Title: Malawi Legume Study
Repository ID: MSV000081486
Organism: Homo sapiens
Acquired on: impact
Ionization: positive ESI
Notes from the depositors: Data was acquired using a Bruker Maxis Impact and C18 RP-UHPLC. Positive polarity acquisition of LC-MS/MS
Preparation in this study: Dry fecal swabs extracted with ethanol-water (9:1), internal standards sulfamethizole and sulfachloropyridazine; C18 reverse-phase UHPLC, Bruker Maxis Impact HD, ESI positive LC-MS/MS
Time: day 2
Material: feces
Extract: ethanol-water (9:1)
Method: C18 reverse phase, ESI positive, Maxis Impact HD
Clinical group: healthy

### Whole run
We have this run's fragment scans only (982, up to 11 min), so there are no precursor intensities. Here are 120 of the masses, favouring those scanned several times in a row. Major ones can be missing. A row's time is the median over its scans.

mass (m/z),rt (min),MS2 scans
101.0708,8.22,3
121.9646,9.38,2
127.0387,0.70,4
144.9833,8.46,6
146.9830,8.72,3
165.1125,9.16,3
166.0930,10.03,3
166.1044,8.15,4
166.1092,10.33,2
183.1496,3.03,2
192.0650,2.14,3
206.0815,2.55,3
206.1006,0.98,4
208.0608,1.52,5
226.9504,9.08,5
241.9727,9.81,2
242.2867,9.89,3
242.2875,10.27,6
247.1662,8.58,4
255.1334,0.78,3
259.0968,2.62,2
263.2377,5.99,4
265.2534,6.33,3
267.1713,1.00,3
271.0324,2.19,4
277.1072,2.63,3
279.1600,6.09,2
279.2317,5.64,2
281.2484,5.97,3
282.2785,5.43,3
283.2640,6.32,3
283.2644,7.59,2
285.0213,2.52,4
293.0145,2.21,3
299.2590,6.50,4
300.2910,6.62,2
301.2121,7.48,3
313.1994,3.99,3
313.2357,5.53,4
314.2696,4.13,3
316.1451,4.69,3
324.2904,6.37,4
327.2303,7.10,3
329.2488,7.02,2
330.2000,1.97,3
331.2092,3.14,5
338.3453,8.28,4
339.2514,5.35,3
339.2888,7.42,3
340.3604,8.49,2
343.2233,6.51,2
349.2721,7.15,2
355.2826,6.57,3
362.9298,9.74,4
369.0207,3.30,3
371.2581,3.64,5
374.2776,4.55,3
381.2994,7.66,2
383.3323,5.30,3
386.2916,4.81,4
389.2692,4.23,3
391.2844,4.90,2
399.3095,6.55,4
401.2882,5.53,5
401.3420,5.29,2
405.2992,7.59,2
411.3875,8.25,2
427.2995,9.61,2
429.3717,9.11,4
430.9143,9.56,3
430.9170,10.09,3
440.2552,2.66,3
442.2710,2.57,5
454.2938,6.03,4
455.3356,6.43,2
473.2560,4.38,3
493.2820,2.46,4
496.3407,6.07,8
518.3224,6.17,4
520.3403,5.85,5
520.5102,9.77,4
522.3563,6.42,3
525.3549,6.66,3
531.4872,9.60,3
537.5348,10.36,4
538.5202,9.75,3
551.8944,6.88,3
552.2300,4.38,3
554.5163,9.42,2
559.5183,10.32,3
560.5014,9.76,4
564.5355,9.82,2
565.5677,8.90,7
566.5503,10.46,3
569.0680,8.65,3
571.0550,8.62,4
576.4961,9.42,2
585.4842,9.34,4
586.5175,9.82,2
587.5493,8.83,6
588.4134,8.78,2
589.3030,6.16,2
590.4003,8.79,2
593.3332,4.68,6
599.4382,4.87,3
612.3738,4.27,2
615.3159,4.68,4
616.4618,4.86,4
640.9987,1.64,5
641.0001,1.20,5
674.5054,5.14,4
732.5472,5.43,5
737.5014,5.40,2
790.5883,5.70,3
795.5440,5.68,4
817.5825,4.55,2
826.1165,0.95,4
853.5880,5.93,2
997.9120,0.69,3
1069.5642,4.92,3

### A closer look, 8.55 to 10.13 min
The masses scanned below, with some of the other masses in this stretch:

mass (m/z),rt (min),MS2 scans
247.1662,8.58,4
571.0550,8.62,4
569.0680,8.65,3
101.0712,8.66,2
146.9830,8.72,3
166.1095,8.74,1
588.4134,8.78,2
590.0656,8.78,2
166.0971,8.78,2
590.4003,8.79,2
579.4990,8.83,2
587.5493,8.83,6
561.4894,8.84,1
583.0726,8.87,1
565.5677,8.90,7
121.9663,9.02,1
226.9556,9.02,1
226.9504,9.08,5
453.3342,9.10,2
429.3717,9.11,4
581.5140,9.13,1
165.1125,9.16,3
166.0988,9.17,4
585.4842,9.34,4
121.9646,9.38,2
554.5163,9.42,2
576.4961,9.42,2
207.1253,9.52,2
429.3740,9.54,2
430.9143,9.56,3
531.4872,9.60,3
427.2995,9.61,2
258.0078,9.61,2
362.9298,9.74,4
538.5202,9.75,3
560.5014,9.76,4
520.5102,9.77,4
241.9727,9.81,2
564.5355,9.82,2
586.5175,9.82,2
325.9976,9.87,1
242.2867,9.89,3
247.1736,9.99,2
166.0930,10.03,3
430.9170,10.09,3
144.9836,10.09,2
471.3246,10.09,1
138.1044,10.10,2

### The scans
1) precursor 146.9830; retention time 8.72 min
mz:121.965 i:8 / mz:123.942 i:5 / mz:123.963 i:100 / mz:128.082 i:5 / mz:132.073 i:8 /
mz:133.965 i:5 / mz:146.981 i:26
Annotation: Likely inorganic or metal-containing ion. (p = 0.80)

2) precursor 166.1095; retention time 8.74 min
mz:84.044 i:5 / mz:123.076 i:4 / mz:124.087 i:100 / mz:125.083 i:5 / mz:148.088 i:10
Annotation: Likely formula C7H11N5 ([M+H]+, ion C7H12N5+). This scan alone may not settle the call. (p = 0.77).
Possible structures for C7H11N5 [M+H]+ (probability):
2-(4,6-dimethylpyrimidin-2-yl)guanidine, Cc1cc(C)nc(N=C(N)N)n1, p=0.15
2-(2,6-dimethylpyrimidin-4-yl)guanidine, Cc1cc(N=C(N)N)nc(C)n1, p=0.06
not listed, p=0.79
Fragment ions:
124.087: C6H10N3+ (CH2N2 lost)
125.083: C5H9N4+ (C2H3N lost)

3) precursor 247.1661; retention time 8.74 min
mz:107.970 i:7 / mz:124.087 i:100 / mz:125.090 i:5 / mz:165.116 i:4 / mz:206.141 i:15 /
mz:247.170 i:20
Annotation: Ion formula C12H19N6+; adduct and structure open. This scan alone may not settle the call. (p = 0.97).
Fragment ions:
124.087: C6H10N3+
206.141: C10H16N5+ (C2H3N lost)

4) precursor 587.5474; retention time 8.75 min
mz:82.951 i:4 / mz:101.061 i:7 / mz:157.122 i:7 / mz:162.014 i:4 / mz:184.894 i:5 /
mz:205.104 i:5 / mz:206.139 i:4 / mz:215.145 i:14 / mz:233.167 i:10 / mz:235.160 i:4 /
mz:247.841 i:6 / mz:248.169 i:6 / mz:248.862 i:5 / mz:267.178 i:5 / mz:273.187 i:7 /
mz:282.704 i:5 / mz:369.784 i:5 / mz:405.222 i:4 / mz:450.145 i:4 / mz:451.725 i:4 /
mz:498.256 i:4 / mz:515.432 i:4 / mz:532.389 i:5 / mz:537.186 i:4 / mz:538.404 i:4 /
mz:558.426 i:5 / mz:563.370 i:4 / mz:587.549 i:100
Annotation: Tentative composition C36H72N2NaO2+. Another ion of the same compound would help confirm this.

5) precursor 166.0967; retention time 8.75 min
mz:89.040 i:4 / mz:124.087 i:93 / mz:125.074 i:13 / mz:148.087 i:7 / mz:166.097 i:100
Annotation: Likely formula C8H11N3O ([M+H]+, ion C8H12N3O+). This scan alone may not settle the call. (p = 0.83).
Possible structures for C8H11N3O [M+H]+ (probability):
CC(=O)Nc1cnc(C)nc1C (in silico), p=0.06
N-(2,5-dimethylpyrimidin-4-yl)acetamide, CC(=O)Nc1nc(C)ncc1C (in silico), p=0.05
N-(4,6-dimethylpyrimidin-2-yl)acetamide, CC(=O)Nc1nc(C)cc(C)n1, p=0.05
1-(4,6-dimethyl-1,3,5-triazin-2-yl)propan-2-one, CC(=O)Cc1nc(C)nc(C)n1, p=0.05
not listed, p=0.79
Fragment ions:
124.087: C6H10N3+ (C2H2O lost)
148.087: C8H10N3+ (H2O lost)
166.097: C8H12N3O+ (precursor)

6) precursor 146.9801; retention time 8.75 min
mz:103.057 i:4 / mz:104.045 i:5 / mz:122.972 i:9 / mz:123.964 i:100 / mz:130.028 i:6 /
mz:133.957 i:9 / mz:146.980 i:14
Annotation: Likely inorganic or metal-containing ion. (p = 0.80)

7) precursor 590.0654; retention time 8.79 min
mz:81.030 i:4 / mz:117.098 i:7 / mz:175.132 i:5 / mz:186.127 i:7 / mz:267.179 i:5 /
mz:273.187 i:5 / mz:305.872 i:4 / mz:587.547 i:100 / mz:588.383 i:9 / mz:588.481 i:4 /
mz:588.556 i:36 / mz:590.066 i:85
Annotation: Likely inorganic or metal-containing ion. This scan alone may not settle the call. (p = 0.78)

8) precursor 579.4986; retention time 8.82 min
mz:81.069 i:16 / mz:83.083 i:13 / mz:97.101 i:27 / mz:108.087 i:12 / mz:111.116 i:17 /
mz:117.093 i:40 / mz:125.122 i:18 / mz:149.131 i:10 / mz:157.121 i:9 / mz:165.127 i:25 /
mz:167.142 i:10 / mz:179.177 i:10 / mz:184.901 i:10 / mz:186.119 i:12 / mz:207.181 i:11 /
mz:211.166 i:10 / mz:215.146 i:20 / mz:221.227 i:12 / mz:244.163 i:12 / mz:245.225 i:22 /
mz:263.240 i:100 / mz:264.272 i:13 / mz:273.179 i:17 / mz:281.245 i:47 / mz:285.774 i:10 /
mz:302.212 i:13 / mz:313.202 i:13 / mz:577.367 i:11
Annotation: Tentative composition C36H67O5+.

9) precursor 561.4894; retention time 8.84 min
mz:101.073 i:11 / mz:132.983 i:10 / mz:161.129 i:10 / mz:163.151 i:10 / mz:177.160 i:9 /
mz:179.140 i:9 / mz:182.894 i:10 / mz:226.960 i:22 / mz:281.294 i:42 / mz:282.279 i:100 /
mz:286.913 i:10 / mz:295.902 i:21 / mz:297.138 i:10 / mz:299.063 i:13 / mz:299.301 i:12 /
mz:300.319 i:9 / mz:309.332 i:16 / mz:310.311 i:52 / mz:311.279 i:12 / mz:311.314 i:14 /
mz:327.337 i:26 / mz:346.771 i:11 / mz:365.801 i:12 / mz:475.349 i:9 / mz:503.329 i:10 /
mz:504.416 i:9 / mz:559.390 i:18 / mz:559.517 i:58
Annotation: Tentative composition C36H65O4+. This scan alone may not settle the call. Some main peaks are unassigned, so the spectrum may be mixed.

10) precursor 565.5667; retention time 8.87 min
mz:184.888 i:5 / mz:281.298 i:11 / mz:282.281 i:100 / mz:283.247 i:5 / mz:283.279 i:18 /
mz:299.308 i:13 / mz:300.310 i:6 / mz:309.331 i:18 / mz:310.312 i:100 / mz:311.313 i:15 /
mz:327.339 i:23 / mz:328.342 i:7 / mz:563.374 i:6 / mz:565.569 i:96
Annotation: Likely N-[2-(hexadecanoylamino)ethyl]octadecanamide, CCCCCCCCCCCCCCCCCC(=O)NCCNC(=O)CCCCCCCCCCCCCCC or a close isomer (C36H72N2O2, [M+H]+). (p = 0.74). Class: Fatty Acyls. This scan alone may not settle the call.
Fragment ions:
282.281: C18H36NO+
310.312: C20H40NO+
565.569: C36H73N2O2+ (precursor)

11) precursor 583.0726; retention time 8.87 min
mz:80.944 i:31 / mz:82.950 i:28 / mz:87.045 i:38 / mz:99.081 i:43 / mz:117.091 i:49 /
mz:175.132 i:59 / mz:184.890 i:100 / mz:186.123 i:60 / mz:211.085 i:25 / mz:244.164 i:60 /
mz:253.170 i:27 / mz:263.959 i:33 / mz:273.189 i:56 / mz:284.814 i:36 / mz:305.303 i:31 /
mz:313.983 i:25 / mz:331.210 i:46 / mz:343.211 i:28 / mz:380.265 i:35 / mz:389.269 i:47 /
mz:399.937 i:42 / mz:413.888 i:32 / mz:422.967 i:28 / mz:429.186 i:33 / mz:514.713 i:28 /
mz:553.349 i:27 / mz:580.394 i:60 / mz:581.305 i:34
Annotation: Likely inorganic or metal-containing ion. This scan alone may not settle the call. (p = 0.57)

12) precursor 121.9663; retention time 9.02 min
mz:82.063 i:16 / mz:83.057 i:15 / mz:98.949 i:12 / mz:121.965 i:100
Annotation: Likely inorganic or metal-containing ion. This scan alone may not settle the call. (p = 0.69)

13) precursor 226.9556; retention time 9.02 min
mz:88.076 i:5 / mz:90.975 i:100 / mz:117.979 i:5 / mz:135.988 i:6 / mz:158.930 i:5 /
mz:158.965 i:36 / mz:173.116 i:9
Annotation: Likely inorganic or metal-containing ion. (p = 0.80)

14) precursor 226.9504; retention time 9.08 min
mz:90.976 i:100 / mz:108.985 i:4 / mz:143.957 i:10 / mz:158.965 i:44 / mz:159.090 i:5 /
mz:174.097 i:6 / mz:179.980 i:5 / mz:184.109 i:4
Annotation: Likely salt cluster ion. This scan alone may not settle the call. (p = 0.93)

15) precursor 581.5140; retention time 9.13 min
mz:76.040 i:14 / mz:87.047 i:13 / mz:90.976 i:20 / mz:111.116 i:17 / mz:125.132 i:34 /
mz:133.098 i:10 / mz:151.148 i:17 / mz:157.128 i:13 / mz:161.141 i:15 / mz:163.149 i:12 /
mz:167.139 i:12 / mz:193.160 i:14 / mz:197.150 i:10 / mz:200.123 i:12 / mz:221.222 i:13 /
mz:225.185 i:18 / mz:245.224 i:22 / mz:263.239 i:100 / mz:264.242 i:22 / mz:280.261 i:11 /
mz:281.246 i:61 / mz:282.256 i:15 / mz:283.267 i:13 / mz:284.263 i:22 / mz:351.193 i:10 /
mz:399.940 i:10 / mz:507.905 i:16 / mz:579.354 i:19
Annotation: Tentative composition C36H69O5+.

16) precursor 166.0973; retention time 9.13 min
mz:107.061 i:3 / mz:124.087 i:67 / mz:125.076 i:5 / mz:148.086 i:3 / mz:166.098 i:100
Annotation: Likely formula C8H11N3O ([M+H]+, ion C8H12N3O+). (p = 0.83).
Fragment ions:
107.061: C6H7N2+ (C2H5NO lost)
124.087: C6H10N3+ (C2H2O lost)
148.086: C8H10N3+ (H2O lost)
166.098: C8H12N3O+ (precursor)

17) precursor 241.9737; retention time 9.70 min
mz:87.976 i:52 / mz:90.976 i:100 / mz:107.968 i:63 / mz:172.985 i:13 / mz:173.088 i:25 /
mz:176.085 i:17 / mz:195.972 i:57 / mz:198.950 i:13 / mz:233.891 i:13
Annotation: Likely inorganic or metal-containing ion. (p = 0.65)

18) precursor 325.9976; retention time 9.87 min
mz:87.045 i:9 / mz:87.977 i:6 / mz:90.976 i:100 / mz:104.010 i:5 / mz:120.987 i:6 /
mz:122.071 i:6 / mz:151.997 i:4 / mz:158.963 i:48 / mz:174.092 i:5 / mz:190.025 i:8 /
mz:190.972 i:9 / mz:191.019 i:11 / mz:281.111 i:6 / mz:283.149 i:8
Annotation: Fragments with one fitting formula: 122.071 C6H8N3+, 87.045 C4H7O2+. No confident formula. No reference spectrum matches.

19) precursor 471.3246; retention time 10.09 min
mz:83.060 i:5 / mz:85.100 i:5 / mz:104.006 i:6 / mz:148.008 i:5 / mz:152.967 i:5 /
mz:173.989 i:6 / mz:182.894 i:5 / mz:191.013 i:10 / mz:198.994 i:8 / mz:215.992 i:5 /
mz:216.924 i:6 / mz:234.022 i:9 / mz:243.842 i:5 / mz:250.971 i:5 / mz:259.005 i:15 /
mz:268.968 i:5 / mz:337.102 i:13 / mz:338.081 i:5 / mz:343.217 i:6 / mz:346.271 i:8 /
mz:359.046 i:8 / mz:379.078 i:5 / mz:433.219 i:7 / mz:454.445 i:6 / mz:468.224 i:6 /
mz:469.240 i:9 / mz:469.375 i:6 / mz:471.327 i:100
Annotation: Fragments with one fitting formula: 83.060 C4H7N2+. No confident formula. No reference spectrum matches.

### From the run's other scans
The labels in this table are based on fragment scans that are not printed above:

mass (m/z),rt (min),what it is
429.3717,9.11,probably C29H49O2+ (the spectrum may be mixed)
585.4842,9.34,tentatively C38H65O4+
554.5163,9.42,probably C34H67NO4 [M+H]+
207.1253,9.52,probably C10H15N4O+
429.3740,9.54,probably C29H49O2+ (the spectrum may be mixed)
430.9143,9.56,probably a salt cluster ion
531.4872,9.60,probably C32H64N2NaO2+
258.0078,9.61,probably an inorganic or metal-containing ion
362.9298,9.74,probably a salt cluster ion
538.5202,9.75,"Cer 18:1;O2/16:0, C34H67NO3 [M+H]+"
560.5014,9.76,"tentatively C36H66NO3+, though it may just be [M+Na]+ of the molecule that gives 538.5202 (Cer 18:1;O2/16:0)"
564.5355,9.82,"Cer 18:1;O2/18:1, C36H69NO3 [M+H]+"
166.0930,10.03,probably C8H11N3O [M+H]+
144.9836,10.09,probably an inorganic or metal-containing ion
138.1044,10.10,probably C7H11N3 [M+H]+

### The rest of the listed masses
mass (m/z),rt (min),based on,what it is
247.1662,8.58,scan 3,probably C12H19N6+
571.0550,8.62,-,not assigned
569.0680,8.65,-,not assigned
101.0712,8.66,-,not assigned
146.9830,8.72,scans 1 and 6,probably an inorganic or metal-containing ion
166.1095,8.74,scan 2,probably C7H11N5 [M+H]+
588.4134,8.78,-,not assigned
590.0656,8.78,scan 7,probably an inorganic or metal-containing ion
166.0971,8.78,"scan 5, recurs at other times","probably C8H11N3O [M+H]+ (perhaps background, or a peak's tail)"
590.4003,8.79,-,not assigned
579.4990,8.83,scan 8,tentatively C36H67O5+
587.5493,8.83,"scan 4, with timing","probably [M+Na]+ of the molecule that gives 565.5677 (likely N-[2-(hexadecanoylamino)ethyl]octadecanamide or an isomer), usually a lab contaminant"
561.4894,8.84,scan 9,tentatively C36H65O4+ (the spectrum may be mixed)
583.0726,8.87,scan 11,probably an inorganic or metal-containing ion
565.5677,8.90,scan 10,"likely N-[2-(hexadecanoylamino)ethyl]octadecanamide or an isomer, C36H72N2O2 [M+H]+, usually a lab contaminant"
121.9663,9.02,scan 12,probably an inorganic or metal-containing ion
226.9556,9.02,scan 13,probably an inorganic or metal-containing ion
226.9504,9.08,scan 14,probably a salt cluster ion
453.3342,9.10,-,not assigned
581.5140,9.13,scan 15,tentatively C36H69O5+
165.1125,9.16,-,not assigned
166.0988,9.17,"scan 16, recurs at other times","probably C8H11N3O [M+H]+ (perhaps background, or a peak's tail)"
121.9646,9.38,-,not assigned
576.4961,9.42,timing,probably [M+Na]+ of the molecule that gives 554.5163 (C34H67NO4)
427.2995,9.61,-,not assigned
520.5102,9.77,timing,probably [M+H-H2O]+ of the molecule that gives 538.5202 (Cer 18:1;O2/16:0)
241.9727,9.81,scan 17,probably an inorganic or metal-containing ion
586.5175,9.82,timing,probably [M+Na]+ of the molecule that gives 564.5355 (Cer 18:1;O2/18:1)
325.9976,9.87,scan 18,not assigned
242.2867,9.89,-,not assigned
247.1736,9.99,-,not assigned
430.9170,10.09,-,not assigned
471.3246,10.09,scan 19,not assigned

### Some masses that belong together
- At 8.90 min, 2 masses probably come from one molecule, likely N-[2-(hexadecanoylamino)ethyl]octadecanamide or an isomer (C36H72N2O2), usually a lab contaminant: 565.5677 [M+H]+ and 587.5493 [M+Na]+.
- At 9.42 min, 2 masses probably come from one molecule, C34H67NO4: 554.5163 [M+H]+ and 576.4961 [M+Na]+.
- At 9.75 min, 2 masses probably come from one molecule, Cer 18:1;O2/16:0 (C34H67NO3): 538.5202 [M+H]+ and 520.5102 [M+H-H2O]+.
- At 9.82 min, 2 masses probably come from one molecule, Cer 18:1;O2/18:1 (C36H69NO3): 564.5355 [M+H]+ and 586.5175 [M+Na]+.